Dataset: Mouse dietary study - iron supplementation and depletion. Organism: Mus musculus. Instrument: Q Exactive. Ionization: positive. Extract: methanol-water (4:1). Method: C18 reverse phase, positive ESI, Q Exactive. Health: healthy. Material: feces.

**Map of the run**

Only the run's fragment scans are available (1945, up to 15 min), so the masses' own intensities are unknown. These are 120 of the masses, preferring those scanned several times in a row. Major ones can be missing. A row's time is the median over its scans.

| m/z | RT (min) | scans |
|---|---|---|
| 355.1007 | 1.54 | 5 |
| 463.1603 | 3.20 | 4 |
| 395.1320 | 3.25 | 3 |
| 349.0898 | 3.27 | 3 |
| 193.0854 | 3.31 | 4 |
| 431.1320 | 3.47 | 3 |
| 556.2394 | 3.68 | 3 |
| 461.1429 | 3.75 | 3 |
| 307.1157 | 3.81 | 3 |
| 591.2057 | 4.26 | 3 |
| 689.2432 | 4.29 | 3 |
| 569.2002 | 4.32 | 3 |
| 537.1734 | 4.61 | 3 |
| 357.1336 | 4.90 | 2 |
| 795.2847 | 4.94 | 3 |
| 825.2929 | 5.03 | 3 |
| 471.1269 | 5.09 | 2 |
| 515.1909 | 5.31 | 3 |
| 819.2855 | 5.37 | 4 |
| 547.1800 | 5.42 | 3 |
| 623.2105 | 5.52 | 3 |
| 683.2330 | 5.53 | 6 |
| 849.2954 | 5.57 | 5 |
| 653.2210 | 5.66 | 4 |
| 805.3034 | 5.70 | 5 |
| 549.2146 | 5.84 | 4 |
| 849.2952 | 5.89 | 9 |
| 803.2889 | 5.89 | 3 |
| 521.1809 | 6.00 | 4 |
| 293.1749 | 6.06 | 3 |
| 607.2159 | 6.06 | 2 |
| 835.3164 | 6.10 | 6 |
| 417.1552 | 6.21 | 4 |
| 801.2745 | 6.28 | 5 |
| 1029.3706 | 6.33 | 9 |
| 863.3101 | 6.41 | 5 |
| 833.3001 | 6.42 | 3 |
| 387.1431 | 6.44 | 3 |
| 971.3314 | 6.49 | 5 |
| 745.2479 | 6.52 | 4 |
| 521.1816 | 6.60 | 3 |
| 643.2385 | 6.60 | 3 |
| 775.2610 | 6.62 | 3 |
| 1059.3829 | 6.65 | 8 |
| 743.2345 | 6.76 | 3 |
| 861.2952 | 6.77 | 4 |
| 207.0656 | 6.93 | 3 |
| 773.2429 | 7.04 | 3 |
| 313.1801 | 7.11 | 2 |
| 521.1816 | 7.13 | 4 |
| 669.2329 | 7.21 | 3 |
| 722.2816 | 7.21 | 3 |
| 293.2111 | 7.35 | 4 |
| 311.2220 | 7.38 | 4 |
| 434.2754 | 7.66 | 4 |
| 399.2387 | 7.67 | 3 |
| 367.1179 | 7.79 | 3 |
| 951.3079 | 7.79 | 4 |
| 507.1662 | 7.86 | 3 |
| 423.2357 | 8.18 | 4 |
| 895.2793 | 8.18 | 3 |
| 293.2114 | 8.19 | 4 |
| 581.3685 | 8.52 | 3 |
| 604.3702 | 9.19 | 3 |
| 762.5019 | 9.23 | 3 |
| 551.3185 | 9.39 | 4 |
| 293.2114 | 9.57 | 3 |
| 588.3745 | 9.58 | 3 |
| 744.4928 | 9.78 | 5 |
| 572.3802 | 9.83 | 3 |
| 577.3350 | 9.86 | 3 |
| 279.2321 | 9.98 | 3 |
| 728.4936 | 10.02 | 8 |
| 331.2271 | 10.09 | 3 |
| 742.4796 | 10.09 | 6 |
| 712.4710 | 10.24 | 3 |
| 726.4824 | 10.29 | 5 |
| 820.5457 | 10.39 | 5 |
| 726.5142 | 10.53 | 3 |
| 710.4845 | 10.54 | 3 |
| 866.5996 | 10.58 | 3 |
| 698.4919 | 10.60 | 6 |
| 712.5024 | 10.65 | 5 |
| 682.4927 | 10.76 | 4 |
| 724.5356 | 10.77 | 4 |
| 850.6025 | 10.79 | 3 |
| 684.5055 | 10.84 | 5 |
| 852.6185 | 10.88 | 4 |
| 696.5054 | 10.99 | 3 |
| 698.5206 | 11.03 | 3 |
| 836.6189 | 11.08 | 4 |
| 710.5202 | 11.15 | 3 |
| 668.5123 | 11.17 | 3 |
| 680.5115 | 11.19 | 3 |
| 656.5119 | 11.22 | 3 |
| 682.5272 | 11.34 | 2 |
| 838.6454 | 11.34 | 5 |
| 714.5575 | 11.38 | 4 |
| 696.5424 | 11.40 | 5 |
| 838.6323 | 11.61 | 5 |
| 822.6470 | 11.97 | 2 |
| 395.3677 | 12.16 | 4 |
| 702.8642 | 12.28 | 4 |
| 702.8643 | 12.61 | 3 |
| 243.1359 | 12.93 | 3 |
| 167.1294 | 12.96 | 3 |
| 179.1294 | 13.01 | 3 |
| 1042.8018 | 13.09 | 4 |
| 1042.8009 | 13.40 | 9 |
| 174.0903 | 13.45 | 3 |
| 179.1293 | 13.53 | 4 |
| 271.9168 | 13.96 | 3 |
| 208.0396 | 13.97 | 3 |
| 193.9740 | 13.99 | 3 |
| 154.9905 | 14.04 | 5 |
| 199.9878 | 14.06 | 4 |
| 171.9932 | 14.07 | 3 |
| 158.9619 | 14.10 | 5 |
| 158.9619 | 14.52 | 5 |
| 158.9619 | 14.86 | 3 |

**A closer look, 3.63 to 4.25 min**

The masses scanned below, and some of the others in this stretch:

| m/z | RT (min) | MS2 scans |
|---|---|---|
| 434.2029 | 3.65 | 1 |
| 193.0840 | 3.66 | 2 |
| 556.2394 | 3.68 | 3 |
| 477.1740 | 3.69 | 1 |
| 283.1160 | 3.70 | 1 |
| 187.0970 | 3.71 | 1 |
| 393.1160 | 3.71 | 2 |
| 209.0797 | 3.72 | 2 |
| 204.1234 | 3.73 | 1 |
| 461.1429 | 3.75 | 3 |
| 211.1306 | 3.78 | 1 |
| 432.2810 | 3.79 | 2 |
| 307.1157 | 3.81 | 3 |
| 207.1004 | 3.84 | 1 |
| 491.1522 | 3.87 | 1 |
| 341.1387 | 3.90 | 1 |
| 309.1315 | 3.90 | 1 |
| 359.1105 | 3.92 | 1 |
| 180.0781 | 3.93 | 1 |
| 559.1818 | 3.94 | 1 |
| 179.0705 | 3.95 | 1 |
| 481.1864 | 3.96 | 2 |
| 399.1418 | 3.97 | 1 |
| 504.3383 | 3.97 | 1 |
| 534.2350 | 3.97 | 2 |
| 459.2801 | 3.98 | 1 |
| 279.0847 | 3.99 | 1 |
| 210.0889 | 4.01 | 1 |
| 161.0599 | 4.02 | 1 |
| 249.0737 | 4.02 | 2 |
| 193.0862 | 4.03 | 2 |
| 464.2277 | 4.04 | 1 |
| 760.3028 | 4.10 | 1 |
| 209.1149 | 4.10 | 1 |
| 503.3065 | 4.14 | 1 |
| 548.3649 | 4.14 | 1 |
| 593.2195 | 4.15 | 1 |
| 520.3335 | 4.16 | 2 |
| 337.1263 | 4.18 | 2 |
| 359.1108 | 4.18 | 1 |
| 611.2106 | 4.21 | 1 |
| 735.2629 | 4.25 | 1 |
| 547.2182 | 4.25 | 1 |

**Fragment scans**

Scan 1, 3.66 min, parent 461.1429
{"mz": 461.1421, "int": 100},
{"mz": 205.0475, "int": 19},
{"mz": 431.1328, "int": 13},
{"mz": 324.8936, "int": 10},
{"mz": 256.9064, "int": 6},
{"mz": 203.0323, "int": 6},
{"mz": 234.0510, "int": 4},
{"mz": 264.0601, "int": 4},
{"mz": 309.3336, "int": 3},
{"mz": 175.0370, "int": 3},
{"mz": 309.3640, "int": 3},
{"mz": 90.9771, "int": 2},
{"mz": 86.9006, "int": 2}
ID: Ion C21H26NaO10+, likely [M+Na]+ of C21H26O10; structure open.
Candidates for C21H26O10 [M+Na]+, with the chance of each:
- COc1cc(C(O)C(CO)Oc2c(OC)cc(C(=O)C(O)CO)cc2OC)ccc1O (in silico): 0.16
- other: 0.84
Peaks:
- 175.0370: C8H8NaO3+
- 203.0323: C9H8NaO4+
- 205.0475: C9H10NaO4+
- 234.0510: C10H11NaO5+•
- 431.1328: C20H24NaO9+
- 461.1421: C21H26NaO10+ (precursor)

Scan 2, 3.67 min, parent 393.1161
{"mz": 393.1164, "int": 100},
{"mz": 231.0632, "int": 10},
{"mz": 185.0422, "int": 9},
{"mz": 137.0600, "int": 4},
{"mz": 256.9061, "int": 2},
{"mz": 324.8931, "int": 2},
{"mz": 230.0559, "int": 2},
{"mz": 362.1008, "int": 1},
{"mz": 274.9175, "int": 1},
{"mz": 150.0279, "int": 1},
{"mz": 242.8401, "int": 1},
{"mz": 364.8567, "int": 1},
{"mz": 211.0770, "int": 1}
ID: Ion C17H22NaO9+, likely [M+Na]+ of C17H22O9; structure open. Class: Organooxygen compounds.
Peaks:
- 137.0600: C8H9O2+
- 185.0422: C6H10NaO5+
- 211.0770: C14H11O2+
- 230.0559: C11H11NaO4+•
- 231.0632: C11H12NaO4+
- 393.1164: C17H22NaO9+ (precursor)

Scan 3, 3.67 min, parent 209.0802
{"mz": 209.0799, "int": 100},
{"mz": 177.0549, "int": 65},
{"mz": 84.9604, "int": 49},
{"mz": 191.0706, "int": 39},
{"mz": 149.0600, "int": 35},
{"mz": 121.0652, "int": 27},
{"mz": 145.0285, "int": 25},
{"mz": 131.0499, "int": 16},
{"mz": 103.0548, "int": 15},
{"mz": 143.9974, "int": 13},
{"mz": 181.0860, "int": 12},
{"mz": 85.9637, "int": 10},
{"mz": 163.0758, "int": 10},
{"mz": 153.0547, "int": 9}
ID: Mass differences fit H2O to 191.0706, CO to 181.0860, CH4O to 177.0549, C2H4O2 to 149.0600. By mass alone: 153.0547 C8H9O3+, 121.0652 C8H9O+, 103.0548 C8H7+.

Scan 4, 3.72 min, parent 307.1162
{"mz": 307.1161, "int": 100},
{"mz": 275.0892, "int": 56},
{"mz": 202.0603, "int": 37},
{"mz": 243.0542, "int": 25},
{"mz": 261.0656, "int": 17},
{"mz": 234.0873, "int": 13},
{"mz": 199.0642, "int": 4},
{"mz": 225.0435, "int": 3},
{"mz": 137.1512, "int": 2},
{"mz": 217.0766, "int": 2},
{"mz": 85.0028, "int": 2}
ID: Ion formula probably C14H20NaO6+. A better scan would help confirm this.
Peaks:
- 202.0603: C10H11NaO3+•
- 234.0873: C11H15NaO4+•
- 275.0892: C13H16NaO5+
- 307.1161: C14H20NaO6+ (precursor)

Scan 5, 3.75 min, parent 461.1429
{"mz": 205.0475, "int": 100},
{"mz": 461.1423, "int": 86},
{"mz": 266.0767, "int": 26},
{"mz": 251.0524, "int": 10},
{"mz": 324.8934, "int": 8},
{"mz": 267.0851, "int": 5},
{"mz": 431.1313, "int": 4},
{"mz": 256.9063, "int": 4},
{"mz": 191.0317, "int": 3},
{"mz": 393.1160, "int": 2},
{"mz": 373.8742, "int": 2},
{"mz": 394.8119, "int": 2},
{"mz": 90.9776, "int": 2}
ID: Ion C21H26NaO10+, likely [M+Na]+ of C21H26O10; structure open.
Candidates for C21H26O10 [M+Na]+, with the chance of each:
- COc1cc(C(=O)C(CO)Oc2c(OC)cc(C(O)C(O)CO)cc2OC)ccc1O (in silico): 0.23
- other: 0.77
Peaks:
- 205.0475: C9H10NaO4+
- 266.0767: C11H15NaO6+•
- 267.0851: C11H16NaO6+
- 461.1423: C21H26NaO10+ (precursor)

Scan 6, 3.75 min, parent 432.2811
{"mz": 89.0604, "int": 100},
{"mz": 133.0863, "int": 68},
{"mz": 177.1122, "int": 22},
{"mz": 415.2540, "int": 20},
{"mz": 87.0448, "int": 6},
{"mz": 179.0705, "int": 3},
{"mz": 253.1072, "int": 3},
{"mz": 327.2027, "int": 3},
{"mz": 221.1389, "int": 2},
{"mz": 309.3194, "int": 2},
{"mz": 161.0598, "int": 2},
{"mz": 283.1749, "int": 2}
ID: [M+NH4]+ of C18H38O10, probably Nonaethylene glycol, OCCOCCOCCOCCOCCOCCOCCOCCOCCO. Class: Organooxygen compounds.
Candidates for C18H38O10 [M+NH4]+, with the chance of each:
- Nonaethylene glycol, OCCOCCOCCOCCOCCOCCOCCOCCOCCO: 0.88
- other: 0.12
Peaks:
- 87.0448: C4H7O2+
- 89.0604: C4H9O2+
- 133.0863: C6H13O3+
- 177.1122: C8H17O4+
- 415.2540: C18H39O10+

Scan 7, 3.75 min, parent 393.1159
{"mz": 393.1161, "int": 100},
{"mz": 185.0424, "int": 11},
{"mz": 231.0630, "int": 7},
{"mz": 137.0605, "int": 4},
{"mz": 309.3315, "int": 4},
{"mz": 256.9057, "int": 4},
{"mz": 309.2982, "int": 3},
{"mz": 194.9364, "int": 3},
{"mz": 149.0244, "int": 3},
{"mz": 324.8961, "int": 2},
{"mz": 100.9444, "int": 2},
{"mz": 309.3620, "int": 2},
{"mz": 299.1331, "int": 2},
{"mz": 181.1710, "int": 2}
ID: Ion formula probably C17H22NaO9+.

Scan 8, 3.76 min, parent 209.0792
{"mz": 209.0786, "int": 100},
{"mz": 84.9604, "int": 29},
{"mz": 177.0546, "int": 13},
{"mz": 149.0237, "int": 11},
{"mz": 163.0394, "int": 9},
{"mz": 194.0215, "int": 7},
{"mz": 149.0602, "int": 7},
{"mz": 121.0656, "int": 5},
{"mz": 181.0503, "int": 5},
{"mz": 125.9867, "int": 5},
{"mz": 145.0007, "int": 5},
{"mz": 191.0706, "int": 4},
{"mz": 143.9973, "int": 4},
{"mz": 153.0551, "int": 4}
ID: Ion formula probably C9H14NaO4+. Another ion of the same compound would help confirm this.

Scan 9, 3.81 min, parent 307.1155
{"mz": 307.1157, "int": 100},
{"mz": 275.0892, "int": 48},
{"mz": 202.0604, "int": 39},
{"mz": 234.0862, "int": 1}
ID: Ion formula probably C14H20NaO6+.
Peaks:
- 202.0604: C10H11NaO3+•
- 275.0892: C13H16NaO5+
- 307.1157: C14H20NaO6+ (precursor)

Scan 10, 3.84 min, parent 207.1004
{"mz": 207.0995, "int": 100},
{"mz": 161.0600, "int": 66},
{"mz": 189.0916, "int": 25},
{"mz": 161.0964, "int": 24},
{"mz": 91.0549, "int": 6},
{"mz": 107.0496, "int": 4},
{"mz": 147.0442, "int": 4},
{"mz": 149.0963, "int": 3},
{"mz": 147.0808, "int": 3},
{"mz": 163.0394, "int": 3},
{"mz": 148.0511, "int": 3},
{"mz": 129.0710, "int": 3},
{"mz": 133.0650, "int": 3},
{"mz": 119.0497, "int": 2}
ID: Mass differences fit CH2O2 to 161.0964, C2H6O to 161.0600. By mass alone: 149.0963 C10H13O+, 107.0496 C7H7O+, 91.0549 C7H7+.

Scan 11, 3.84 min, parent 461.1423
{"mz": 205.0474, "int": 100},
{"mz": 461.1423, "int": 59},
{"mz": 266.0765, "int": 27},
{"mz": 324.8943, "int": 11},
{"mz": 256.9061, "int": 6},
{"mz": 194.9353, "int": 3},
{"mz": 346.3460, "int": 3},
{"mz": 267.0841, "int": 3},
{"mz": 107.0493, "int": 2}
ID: Ion C21H26NaO10+, likely [M+Na]+ of C21H26O10; structure open.
Candidates for C21H26O10 [M+Na]+, with the chance of each:
- COc1cc(C(=O)C(CO)Oc2c(OC)cc(C(O)C(O)CO)cc2OC)ccc1O (in silico): 0.23
- other: 0.77
Peaks:
- 205.0474: C9H10NaO4+
- 266.0765: C11H15NaO6+•
- 461.1423: C21H26NaO10+ (precursor)

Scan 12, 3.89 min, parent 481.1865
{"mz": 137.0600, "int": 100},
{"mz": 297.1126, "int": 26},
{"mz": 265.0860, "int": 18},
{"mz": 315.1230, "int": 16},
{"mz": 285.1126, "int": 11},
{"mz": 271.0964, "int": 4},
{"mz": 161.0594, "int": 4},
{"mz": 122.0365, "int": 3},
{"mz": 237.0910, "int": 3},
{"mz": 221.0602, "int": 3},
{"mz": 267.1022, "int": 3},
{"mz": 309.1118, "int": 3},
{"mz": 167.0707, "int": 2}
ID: Ion formula probably C27H29O8+.
Peaks:
- 137.0600: C8H9O2+
- 265.0860: C17H13O3+
- 285.1126: C17H17O4+
- 297.1126: C18H17O4+
- 315.1230: C18H19O5+

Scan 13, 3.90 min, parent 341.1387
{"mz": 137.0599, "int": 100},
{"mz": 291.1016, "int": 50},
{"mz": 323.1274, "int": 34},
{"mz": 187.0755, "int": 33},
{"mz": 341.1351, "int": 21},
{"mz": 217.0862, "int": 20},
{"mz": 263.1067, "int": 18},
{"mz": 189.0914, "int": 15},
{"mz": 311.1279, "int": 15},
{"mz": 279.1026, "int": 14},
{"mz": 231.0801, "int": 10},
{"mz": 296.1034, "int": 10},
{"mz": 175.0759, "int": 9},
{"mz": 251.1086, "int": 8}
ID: Tentatively pinoresinol, COc1cc(C2OCC3C(c4ccc(O)c(OC)c4)OCC23)ccc1O or a related isomer (C20H22O6, [M+H-H2O]+).
Candidates for C20H22O6 [M+H-H2O]+, with the chance of each:
- pinoresinol, COc1cc(C2OCC3C(c4ccc(O)c(OC)c4)OCC23)ccc1O: 0.36
- COc1cc(C2c3cc(O)c(OC)cc3CC3C(O)OCC23)ccc1O: 0.08
- COc1cc(C2c3cc(O)c(OC)cc3C(O)C3COCC23)ccc1O: 0.07
- other: 0.49
Peaks:
- 137.0599: C8H9O2+
- 175.0759: C11H11O2+
- 187.0755: C12H11O2+
- 189.0914: C12H13O2+
- 217.0862: C13H13O3+
- 263.1067: C18H15O2+
- 279.1026: C18H15O3+
- 291.1016: C19H15O3+
- 311.1279: C19H19O4+

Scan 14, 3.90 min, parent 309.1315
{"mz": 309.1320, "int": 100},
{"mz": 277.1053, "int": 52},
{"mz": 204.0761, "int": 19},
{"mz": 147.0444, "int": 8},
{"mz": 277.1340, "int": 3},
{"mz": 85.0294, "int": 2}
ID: Ion formula probably C14H22NaO6+.
Peaks:
- 147.0444: C9H7O2+
- 204.0761: C10H13NaO3+•
- 277.1053: C13H18NaO5+
- 309.1320: C14H22NaO6+ (precursor)

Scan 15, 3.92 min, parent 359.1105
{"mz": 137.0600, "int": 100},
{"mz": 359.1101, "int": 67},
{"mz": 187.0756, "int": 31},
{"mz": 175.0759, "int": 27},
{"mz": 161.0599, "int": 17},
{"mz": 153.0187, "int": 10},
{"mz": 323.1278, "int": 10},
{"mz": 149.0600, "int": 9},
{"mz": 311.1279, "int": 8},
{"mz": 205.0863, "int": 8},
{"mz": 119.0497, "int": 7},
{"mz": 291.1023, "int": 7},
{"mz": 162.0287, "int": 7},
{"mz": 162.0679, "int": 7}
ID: Unassigned.

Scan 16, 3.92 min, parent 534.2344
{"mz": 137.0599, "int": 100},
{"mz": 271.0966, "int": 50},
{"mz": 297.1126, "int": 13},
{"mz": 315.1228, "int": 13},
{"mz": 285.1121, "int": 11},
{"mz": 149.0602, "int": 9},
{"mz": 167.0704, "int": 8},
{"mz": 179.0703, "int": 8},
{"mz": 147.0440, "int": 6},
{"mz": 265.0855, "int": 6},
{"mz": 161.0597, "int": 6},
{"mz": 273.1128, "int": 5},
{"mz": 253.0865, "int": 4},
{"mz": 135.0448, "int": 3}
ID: Ion C27H36NO10+, likely [M+NH4]+ of C27H32O10; structure open. Class: Dibenzylbutane lignans.
Candidates for C27H32O10 [M+NH4]+, with the chance of each:
- COc1cc(C(O)C(CO)Oc2ccc(C(O)C(CO)c3ccc(O)c(OC)c3)cc2OC)ccc1O: 0.44
- COc1cc(C(O)C(CO)Oc2ccc(C(O)C(CO)Oc3ccccc3OC)cc2OC)ccc1O: 0.06
- other: 0.50
Peaks:
- 137.0599: C8H9O2+
- 147.0440: C9H7O2+
- 149.0602: C9H9O2+
- 161.0597: C10H9O2+
- 167.0704: C9H11O3+
- 179.0703: C10H11O3+
- 253.0865: C16H13O3+
- 271.0966: C16H15O4+
- 273.1128: C16H17O4+
- 297.1126: C18H17O4+
- 315.1228: C18H19O5+

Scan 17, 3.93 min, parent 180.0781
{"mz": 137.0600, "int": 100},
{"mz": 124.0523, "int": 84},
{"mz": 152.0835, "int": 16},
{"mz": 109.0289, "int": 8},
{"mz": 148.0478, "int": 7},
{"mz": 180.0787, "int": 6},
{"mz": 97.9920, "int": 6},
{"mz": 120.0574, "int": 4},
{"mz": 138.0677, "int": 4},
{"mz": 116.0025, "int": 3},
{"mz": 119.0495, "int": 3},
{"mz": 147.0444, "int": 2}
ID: Mass differences fit CO to 152.0835. By mass alone: 109.0289 C6H5O2+.

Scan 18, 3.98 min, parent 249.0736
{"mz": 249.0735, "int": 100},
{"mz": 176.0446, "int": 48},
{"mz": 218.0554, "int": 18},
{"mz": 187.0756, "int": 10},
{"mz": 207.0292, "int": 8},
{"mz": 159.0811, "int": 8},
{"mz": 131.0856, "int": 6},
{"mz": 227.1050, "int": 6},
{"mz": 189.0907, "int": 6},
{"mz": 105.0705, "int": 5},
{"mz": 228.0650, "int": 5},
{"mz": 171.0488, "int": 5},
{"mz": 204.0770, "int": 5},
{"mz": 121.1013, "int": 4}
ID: Ion formula probably C11H14NaO5+.
Peaks:
- 105.0705: C8H9+
- 121.1013: C9H13+
- 131.0856: C10H11+
- 176.0446: C8H9NaO3+•
- 204.0770: C10H13NaO3+•
- 218.0554: C10H11NaO4+•
- 249.0735: C11H14NaO5+ (precursor)

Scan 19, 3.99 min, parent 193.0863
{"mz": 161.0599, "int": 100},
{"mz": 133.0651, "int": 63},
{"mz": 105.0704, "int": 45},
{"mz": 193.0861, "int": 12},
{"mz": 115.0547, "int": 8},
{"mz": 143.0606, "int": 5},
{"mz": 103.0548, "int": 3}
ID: Composition C11H13O3+; not identified further. Class: Phenols.
Peaks:
- 105.0704: C8H9+
- 115.0547: C9H7+
- 133.0651: C9H9O+
- 161.0599: C10H9O2+
- 193.0861: C11H13O3+ (precursor)

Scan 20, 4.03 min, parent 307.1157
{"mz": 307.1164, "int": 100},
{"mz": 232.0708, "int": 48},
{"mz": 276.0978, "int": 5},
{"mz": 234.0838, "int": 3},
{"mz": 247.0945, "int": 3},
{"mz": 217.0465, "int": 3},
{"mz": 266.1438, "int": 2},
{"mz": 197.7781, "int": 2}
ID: Ion C14H20NaO6+, likely [M+Na]+ of C14H20O6; structure open. Class: Cinnamyl alcohols.
Candidates for C14H20O6 [M+Na]+, with the chance of each:
- COc1cc(C=CCO)cc(OC)c1OC(CO)CO: 0.48
- other: 0.52
Peaks:
- 232.0708: C11H13NaO4+•
- 247.0945: C12H16NaO4+
- 307.1164: C14H20NaO6+ (precursor)

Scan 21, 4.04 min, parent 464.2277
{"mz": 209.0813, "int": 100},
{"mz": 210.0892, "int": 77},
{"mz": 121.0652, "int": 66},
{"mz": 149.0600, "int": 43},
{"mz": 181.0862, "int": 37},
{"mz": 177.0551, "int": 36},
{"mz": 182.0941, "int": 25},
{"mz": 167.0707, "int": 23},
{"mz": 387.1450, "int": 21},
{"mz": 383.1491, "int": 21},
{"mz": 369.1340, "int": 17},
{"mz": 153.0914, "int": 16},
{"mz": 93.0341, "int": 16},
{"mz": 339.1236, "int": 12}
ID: Ion formula probably C24H34NO8+.
Peaks:
- 93.0341: C6H5O+
- 121.0652: C8H9O+
- 149.0600: C9H9O2+
- 153.0914: C9H13O2+
- 167.0707: C9H11O3+
- 177.0551: C10H9O3+
- 181.0862: C10H13O3+
- 182.0941: C10H14O3+•
- 209.0813: C11H13O4+
- 210.0892: C11H14O4+•
- 369.1340: C21H21O6+
- 383.1491: C22H23O6+
- 387.1450: C21H23O7+

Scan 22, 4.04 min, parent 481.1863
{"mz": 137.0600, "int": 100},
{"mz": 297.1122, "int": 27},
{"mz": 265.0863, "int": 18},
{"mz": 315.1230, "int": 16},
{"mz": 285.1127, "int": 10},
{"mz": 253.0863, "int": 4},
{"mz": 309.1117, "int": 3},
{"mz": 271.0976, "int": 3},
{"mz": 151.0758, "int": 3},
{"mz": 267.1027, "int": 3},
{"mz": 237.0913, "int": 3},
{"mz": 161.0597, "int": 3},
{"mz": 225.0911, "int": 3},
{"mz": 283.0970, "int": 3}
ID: Appears at about the same time as scan 16, and together they fit one molecule, C27H32O10, as [M+NH4]+ there and [M+H-2H2O]+ here. The ion is then C27H29O8+.
Peaks:
- 137.0600: C8H9O2+
- 265.0863: C17H13O3+
- 285.1127: C17H17O4+
- 297.1122: C18H17O4+
- 315.1230: C18H19O5+

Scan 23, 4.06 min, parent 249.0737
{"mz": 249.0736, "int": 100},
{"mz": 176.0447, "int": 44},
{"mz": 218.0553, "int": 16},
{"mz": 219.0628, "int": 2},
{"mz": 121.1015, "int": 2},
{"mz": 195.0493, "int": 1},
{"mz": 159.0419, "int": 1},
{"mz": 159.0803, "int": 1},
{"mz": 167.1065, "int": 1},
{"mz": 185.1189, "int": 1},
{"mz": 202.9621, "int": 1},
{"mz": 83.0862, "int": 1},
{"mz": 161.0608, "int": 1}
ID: Ion C11H14NaO5+, likely [M+Na]+ of C11H14O5; structure open.
Peaks:
- 121.1015: C9H13+
- 176.0447: C8H9NaO3+•
- 218.0553: C10H11NaO4+•
- 219.0628: C10H12NaO4+
- 249.0736: C11H14NaO5+ (precursor)

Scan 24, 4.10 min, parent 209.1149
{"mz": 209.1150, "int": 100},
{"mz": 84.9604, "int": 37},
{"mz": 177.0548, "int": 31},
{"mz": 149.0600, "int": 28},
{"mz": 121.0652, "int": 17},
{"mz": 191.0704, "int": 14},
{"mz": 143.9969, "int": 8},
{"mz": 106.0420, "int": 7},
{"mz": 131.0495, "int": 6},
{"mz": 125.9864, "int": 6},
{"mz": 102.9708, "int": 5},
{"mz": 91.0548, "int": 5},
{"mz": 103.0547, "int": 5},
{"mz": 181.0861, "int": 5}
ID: Ion formula probably C10H18NaO3+. The call may need more than this one scan.

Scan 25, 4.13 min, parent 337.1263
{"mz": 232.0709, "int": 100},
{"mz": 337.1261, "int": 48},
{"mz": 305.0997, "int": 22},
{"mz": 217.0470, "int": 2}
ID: Ion C15H22NaO7+, likely [M+Na]+ of C15H22O7; structure open.
Candidates for C15H22O7 [M+Na]+, with the chance of each:
- COc1cc(C=CCO)cc(OC)c1OC(CO)C(O)CO (in silico): 0.18
- other: 0.82
Peaks:
- 232.0709: C11H13NaO4+•
- 305.0997: C14H18NaO6+
- 337.1261: C15H22NaO7+ (precursor)

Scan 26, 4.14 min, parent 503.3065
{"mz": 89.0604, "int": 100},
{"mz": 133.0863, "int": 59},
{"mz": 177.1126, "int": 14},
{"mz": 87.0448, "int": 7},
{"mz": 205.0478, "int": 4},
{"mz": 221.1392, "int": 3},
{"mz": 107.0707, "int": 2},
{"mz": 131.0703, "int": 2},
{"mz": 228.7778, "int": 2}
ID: undecaethylene glycol, C22H46O12, [M+H]+, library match (level 2). SMILES OCCOCCOCCOCCOCCOCCOCCOCCOCCOCCOCCO. Belongs to Organic oxygen compounds / Organooxygen compounds.
Peaks:
- 87.0448: C4H7O2+
- 89.0604: C4H9O2+
- 107.0707: C4H11O3+
- 131.0703: C6H11O3+
- 133.0863: C6H13O3+
- 177.1126: C8H17O4+
- 221.1392: C10H21O5+

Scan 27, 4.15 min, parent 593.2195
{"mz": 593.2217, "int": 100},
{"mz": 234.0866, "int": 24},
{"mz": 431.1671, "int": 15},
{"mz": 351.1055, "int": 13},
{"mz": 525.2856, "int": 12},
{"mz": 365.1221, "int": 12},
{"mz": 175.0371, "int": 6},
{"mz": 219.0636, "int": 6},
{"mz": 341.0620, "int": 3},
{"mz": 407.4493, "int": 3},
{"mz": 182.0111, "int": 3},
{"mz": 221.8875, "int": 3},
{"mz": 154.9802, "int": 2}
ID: Tentatively COc1cc(C(O)C(CO)Oc2c(OC)cc(CCCO)cc2OC)ccc1OC1OC(CO)C(O)C(O)C1O or a related isomer (C27H38O13, [M+Na]+). Class: Lignan glycosides.
Candidates for C27H38O13 [M+Na]+, with the chance of each:
- COc1cc(C(O)C(CO)Oc2c(OC)cc(CCCO)cc2OC)ccc1OC1OC(CO)C(O)C(O)C1O: 0.43
- other: 0.57
Peaks:
- 175.0371: C8H8NaO3+
- 219.0636: C10H12NaO4+
- 234.0866: C11H15NaO4+•
- 351.1055: C15H20NaO8+
- 365.1221: C16H22NaO8+
- 593.2217: C27H38NaO13+ (precursor)

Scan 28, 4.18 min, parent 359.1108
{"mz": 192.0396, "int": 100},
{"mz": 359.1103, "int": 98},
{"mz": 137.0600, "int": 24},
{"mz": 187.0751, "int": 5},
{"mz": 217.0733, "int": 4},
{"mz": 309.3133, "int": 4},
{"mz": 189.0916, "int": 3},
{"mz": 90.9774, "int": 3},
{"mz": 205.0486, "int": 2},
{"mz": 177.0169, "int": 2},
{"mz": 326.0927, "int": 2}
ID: Ion C17H20NaO7+, likely [M+Na]+ of C17H20O7; structure open.
Peaks:
- 137.0600: C8H9O2+
- 187.0751: C12H11O2+
- 192.0396: C8H9NaO4+•
- 359.1103: C17H20NaO7+ (precursor)

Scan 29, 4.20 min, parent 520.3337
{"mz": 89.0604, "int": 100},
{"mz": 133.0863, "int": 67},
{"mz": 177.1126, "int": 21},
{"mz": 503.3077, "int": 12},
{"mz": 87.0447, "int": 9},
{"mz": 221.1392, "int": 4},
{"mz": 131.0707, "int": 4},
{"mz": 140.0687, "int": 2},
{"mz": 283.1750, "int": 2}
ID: Appears at about the same time as scan 26, and the two masses fit one molecule, C22H46O12, as [M+H]+ there and [M+NH4]+ here. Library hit: undecaethylene glycol; C22H46O12; [M+NH4]+; OCCOCCOCCOCCOCCOCCOCCOCCOCCOCCOCCO. Compound class: Organic oxygen compounds / Organooxygen compounds.
Peaks:
- 87.0447: C4H7O2+
- 89.0604: C4H9O2+
- 131.0707: C6H11O3+
- 133.0863: C6H13O3+
- 177.1126: C8H17O4+
- 221.1392: C10H21O5+
- 503.3077: C22H47O12+

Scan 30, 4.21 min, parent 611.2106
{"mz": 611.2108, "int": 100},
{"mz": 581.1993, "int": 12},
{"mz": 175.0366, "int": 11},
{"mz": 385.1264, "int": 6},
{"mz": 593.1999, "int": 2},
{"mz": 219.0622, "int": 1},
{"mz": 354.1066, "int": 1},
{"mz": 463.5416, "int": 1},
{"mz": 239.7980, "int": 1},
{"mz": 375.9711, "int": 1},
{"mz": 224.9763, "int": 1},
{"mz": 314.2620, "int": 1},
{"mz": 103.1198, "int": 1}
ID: Ion C30H36NaO12+, likely [M+Na]+ of C30H36O12; structure open.
Peaks:
- 175.0366: C8H8NaO3+
- 385.1264: C19H22NaO7+
- 593.1999: C30H34NaO11+
- 611.2108: C30H36NaO12+ (precursor)

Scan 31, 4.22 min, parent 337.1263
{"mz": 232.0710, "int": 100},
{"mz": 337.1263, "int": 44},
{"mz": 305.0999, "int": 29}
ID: Ion C15H22NaO7+, likely [M+Na]+ of C15H22O7; structure open.
Candidates for C15H22O7 [M+Na]+, with the chance of each:
- COc1cc(C=CCO)cc(OC)c1OC(CO)C(O)CO (in silico): 0.18
- other: 0.82
Peaks:
- 232.0710: C11H13NaO4+•
- 305.0999: C14H18NaO6+
- 337.1263: C15H22NaO7+ (precursor)

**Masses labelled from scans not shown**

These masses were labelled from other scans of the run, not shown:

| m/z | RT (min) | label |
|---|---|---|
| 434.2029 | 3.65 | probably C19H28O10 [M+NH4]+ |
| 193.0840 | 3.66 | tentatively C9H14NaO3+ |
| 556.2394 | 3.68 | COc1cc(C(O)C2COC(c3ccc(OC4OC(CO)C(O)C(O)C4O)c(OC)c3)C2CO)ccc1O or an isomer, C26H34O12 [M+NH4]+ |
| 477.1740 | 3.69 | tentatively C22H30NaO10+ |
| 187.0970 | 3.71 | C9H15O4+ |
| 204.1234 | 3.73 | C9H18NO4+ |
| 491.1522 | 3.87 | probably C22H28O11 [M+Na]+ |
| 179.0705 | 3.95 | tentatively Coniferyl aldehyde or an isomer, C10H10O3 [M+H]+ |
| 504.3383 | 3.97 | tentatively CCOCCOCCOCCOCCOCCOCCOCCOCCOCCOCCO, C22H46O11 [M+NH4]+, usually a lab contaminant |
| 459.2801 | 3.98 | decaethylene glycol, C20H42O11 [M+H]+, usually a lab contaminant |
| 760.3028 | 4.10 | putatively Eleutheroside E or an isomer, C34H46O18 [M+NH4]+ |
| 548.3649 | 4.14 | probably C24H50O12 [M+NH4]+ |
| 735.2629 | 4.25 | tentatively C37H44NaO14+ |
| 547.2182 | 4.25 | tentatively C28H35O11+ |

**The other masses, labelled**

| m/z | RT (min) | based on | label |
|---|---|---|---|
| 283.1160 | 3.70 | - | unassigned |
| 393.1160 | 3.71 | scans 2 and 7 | probably C17H22O9 [M+Na]+ |
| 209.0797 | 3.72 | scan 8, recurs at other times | tentatively C9H14NaO4+ (perhaps background, or a peak's tail) |
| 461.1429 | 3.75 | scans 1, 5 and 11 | probably C21H26O10 [M+Na]+ |
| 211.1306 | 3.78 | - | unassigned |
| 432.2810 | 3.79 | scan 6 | likely Nonaethylene glycol, C18H38O10 [M+NH4]+, usually a lab contaminant |
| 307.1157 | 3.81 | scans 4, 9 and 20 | probably C14H20O6 [M+Na]+ |
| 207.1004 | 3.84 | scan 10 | unassigned |
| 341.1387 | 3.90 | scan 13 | tentatively pinoresinol or an isomer, C20H22O6 [M+H-H2O]+ |
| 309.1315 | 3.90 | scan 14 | tentatively C14H22NaO6+ |
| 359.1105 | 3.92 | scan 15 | unassigned |
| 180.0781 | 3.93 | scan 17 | unassigned |
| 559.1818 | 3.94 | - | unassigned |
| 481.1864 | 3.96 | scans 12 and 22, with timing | probably [M+H-2H2O]+ of the molecule that gives 534.2350 (C27H32O10) |
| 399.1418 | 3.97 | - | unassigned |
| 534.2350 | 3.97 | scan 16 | probably C27H32O10 [M+NH4]+ |
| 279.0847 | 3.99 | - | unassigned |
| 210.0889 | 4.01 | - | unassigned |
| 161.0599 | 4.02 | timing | probably [M+H-H2O]+ of the molecule that gives 179.0705 (tentatively Coniferyl aldehyde or an isomer) |
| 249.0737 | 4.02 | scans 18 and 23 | probably C11H14O5 [M+Na]+ |
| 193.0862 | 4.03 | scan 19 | C11H13O3+ |
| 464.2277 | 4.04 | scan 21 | tentatively C24H34NO8+ |
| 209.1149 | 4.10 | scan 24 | tentatively C10H18NaO3+ |
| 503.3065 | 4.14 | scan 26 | putatively undecaethylene glycol, C22H46O12 [M+H]+, usually a lab contaminant |
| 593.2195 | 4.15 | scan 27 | tentatively COc1cc(C(O)C(CO)Oc2c(OC)cc(CCCO)cc2OC)ccc1OC1OC(CO)C(O)C(O)C1O or an isomer, C27H38O13 [M+Na]+ |
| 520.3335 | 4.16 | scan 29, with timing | probably [M+NH4]+ of the molecule that gives 503.3065 (putatively undecaethylene glycol), usually a lab contaminant |
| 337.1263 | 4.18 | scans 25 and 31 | probably C15H22O7 [M+Na]+ |
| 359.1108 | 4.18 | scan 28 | probably C17H20O7 [M+Na]+ |
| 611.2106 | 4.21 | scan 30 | probably C30H36O12 [M+Na]+ |

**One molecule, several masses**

- At 3.95 min, 2 masses probably come from one molecule, tentatively Coniferyl aldehyde or an isomer (C10H10O3): 179.0705 [M+H]+ and 161.0599 [M+H-H2O]+.
- At 3.97 min, 2 masses probably come from one molecule, C27H32O10: 534.2350 [M+NH4]+ and 481.1864 [M+H-2H2O]+.
- At 4.14 min, 2 masses probably come from one molecule, putatively undecaethylene glycol (C22H46O12), usually a lab contaminant: 503.3065 [M+H]+ and 520.3335 [M+NH4]+.